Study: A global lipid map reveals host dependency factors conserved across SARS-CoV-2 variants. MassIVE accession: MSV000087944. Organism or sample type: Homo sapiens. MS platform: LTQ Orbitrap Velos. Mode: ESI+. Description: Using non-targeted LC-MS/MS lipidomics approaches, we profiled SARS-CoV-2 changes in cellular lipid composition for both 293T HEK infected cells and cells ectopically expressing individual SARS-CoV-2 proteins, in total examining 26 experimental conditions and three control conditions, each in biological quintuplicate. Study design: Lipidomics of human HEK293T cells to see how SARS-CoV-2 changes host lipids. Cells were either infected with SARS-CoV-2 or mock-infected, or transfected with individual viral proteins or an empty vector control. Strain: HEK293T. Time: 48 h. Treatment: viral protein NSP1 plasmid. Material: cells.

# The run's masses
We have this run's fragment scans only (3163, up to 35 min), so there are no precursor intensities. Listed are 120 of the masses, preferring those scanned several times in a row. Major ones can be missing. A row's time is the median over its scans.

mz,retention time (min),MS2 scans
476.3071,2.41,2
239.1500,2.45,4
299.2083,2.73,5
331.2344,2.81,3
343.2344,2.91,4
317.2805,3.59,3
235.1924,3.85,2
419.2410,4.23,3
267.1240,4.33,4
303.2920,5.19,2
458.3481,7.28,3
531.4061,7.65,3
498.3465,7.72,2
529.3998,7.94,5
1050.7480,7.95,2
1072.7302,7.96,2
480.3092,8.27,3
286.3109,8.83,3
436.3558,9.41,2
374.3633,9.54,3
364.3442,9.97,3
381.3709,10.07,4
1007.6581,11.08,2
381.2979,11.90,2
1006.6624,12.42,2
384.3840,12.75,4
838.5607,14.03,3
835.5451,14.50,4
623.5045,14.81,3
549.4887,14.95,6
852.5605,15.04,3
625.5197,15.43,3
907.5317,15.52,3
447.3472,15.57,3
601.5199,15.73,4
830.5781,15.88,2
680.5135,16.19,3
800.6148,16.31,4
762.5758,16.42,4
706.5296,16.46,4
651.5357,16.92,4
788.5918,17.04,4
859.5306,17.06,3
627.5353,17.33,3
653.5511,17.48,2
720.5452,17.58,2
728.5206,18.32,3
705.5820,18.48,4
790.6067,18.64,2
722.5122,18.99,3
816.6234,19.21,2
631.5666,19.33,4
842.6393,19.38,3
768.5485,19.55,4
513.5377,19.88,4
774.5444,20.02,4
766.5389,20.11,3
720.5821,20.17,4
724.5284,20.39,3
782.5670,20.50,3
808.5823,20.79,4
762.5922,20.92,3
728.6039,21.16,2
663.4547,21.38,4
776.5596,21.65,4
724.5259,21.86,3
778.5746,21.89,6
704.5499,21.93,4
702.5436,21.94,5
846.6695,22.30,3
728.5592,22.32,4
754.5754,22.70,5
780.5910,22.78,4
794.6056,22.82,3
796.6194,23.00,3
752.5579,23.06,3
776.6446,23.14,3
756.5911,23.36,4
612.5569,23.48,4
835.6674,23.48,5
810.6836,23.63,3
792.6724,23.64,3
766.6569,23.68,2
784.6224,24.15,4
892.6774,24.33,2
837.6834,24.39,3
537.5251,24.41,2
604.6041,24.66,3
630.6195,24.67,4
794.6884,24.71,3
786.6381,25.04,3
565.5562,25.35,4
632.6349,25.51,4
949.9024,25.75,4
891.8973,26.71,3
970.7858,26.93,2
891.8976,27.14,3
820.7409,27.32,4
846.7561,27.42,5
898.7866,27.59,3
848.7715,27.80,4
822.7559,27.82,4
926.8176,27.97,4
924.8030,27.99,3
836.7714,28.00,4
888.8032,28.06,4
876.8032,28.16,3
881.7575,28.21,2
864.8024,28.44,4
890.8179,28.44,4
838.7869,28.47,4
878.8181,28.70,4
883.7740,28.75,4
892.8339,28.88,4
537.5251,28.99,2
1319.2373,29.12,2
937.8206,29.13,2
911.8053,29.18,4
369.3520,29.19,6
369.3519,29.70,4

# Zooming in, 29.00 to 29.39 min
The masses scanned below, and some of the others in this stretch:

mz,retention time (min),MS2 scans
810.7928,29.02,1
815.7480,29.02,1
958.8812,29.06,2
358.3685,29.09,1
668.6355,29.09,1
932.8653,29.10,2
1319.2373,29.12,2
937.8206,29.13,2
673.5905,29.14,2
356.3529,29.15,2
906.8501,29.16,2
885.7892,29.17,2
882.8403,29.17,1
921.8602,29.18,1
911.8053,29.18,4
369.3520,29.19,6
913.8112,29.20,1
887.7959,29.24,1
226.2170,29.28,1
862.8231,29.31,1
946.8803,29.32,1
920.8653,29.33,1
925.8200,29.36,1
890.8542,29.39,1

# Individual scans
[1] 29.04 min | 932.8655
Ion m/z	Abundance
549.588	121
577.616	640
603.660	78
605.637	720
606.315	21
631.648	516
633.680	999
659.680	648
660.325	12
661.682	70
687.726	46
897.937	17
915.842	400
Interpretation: The ion is C59H114NO6+. A better scan would help confirm this.

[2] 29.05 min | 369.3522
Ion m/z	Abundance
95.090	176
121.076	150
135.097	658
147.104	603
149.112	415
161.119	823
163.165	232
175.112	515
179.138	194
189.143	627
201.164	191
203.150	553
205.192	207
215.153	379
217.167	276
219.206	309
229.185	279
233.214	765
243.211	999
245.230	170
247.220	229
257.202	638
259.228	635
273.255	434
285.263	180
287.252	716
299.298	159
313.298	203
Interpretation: Ion formula probably C27H45+. Much of the strong signal is not assigned to this ion.

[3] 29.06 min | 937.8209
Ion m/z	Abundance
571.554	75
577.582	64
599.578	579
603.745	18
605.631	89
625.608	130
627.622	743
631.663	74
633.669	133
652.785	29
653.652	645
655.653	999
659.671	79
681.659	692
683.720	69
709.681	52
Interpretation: Ion formula probably C61H109O6+. A better scan would help confirm this.

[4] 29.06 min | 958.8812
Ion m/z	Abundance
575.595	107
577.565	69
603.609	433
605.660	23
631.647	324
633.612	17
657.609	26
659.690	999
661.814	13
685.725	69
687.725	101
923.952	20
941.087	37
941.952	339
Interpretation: Ion formula probably C61H116NO6+.

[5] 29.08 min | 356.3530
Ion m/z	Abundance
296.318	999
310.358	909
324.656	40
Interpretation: The ion is C22H46NO2+.

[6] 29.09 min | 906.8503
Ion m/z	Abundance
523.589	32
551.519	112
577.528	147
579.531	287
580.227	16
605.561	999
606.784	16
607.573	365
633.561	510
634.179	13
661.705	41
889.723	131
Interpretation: The ion is C57H112NO6+. A better scan would help confirm this.

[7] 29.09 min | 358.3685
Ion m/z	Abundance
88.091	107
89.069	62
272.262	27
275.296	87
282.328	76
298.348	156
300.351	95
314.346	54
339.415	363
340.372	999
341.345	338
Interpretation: Ion formula probably C22H48NO2+. Much of the strong signal is not assigned to this ion.

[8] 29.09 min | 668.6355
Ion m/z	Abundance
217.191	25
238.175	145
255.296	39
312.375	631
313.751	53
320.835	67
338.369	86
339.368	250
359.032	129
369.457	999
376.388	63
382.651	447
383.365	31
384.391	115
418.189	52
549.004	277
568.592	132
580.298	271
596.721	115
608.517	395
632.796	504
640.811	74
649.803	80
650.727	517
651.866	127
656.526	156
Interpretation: Ion formula probably C45H82NO2+. A better scan would help confirm this.

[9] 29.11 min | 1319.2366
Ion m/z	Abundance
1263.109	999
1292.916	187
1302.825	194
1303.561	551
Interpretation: The ion is C90H160NO4+. Another ion of the same compound would help confirm this. Much of the strong signal is not assigned to this ion.

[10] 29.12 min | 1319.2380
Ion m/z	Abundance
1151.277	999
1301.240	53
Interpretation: Ion formula probably C90H160NO4+. Another ion of the same compound would help confirm this.

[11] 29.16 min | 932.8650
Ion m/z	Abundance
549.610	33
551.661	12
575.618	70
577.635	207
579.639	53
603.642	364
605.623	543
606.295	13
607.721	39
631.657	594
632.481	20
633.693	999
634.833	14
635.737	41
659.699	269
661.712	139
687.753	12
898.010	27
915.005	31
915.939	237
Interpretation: Likely formula C59H110O6 ([M+NH4]+, ion C59H114NO6+). Class: Glycerolipids.
Assigned peaks:
- m/z 605.623 C41H81O2+
- m/z 633.693 C44H89O+

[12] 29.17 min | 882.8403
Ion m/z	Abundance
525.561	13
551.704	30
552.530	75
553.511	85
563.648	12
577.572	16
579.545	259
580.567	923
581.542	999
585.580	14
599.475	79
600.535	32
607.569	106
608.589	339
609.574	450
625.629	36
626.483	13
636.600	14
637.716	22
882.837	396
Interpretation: Ion formula probably C55H110NO6+. What was isolated is the M+2 isotope of that ion.

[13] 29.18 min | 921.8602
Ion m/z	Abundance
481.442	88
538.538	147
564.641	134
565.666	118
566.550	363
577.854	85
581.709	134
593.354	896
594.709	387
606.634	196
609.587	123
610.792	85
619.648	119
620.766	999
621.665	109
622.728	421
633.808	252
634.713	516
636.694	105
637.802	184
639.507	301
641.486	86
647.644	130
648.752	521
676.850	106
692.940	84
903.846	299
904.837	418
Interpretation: Ion formula probably C57H113N2O6+. Another ion of the same compound would help confirm this.

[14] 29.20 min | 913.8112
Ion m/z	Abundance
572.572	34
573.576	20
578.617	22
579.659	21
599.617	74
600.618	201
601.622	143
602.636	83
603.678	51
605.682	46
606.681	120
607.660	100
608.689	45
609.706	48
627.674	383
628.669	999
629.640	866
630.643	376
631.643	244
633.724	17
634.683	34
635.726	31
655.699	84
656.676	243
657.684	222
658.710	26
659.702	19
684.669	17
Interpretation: Ion formula probably C57H108NaO6+. What was isolated is the M+2 isotope of that ion.

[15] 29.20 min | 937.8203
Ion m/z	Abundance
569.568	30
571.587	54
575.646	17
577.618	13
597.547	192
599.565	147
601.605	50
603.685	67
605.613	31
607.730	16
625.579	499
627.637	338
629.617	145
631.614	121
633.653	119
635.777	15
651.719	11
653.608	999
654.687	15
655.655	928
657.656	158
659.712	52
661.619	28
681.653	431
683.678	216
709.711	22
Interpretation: Elutes with scan 11, and the two masses fit one molecule, C59H110O6, as [M+NH4]+ there and [M+Na]+ here. So this ion is probably C59H110NaO6+.
Assigned peaks:
- m/z 597.547 C37H73O5+
- m/z 625.579 C39H77O5+
- m/z 653.608 C41H81O5+
- m/z 657.656 C45H85O2+
- m/z 681.653 C45H86NaO2+

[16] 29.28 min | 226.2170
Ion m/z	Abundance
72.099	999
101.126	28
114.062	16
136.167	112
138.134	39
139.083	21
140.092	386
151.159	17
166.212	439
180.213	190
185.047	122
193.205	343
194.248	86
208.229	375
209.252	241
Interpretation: Ion formula probably C14H28NO+. A better scan would help confirm this. Much of the strong signal is not assigned to this ion.

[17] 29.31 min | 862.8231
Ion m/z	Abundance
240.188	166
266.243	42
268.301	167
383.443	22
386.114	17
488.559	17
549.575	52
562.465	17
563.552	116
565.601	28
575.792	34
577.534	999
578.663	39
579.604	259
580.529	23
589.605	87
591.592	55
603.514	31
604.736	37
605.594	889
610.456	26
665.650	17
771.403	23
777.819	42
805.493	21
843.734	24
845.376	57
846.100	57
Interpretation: Ion formula probably C55H108NO5+.

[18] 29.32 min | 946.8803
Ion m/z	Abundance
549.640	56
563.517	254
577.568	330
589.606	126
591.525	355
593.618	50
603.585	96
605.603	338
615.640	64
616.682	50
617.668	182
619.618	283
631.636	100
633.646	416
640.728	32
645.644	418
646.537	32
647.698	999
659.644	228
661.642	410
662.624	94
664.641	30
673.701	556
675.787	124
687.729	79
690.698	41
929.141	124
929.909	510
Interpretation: Ion formula probably C60H116NO6+.

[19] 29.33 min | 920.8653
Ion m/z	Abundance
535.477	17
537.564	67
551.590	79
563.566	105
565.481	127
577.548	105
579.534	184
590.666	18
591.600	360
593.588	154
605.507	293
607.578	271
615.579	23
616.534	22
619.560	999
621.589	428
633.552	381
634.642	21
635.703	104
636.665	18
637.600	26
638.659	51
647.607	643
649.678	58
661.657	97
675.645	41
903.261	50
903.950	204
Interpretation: The ion is C58H114NO6+.

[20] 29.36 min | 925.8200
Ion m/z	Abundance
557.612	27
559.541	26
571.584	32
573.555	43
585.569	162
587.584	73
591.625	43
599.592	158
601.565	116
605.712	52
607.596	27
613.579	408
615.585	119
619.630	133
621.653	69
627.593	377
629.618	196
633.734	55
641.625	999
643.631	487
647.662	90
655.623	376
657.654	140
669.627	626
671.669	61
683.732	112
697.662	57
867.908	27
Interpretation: Ion formula probably C58H110NaO6+.
Assigned peaks:
- m/z 613.579 C38H77O5+
- m/z 627.593 C39H79O5+
- m/z 641.625 C44H81O2+
- m/z 655.623 C41H83O5+

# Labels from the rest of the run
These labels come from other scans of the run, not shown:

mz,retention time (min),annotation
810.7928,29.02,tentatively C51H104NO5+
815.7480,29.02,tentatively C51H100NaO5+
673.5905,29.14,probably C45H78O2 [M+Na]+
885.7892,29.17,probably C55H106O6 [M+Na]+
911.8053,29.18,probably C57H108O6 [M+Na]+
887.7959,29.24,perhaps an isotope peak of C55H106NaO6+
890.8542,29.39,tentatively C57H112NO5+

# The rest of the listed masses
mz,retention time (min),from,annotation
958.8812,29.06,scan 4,tentatively C61H116NO6+
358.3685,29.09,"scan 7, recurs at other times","tentatively C22H48NO2+ (the spectrum may be mixed) (perhaps background, or a peak's tail)"
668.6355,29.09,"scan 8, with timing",probably [M+NH4]+ of the molecule that gives 673.5905 (C45H78O2)
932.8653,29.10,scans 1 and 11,probably C59H110O6 [M+NH4]+
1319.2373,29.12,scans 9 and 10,probably C90H160NO4+ (the spectrum may be mixed)
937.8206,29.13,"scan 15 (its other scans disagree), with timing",probably [M+Na]+ of the molecule that gives 932.8653 (C59H110O6)
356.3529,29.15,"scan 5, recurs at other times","probably C22H46NO2+ (perhaps background, or a peak's tail)"
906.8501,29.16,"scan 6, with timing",probably [M+NH4]+ of the molecule that gives 911.8053 (C57H108O6)
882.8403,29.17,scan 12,perhaps an isotope peak of C55H110NO6+
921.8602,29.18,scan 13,tentatively C57H113N2O6+
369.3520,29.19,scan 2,tentatively C27H45+ (the spectrum may be mixed)
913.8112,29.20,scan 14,perhaps an isotope peak of C57H108NaO6+
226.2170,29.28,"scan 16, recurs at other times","tentatively C14H28NO+ (the spectrum may be mixed) (perhaps background, or a peak's tail)"
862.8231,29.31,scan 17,tentatively C55H108NO5+
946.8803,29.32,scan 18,tentatively C60H116NO6+
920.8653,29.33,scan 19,probably C58H114NO6+
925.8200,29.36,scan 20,tentatively C58H110NaO6+

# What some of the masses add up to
- At 29.10 min, 2 masses probably come from one molecule, C59H110O6: 932.8653 [M+NH4]+ and 937.8206 [M+Na]+.
- At 29.14 min, 2 masses probably come from one molecule, C45H78O2: 673.5905 [M+Na]+ and 668.6355 [M+NH4]+.
- At 29.18 min, 2 masses probably come from one molecule, C57H108O6: 911.8053 [M+Na]+ and 906.8501 [M+NH4]+.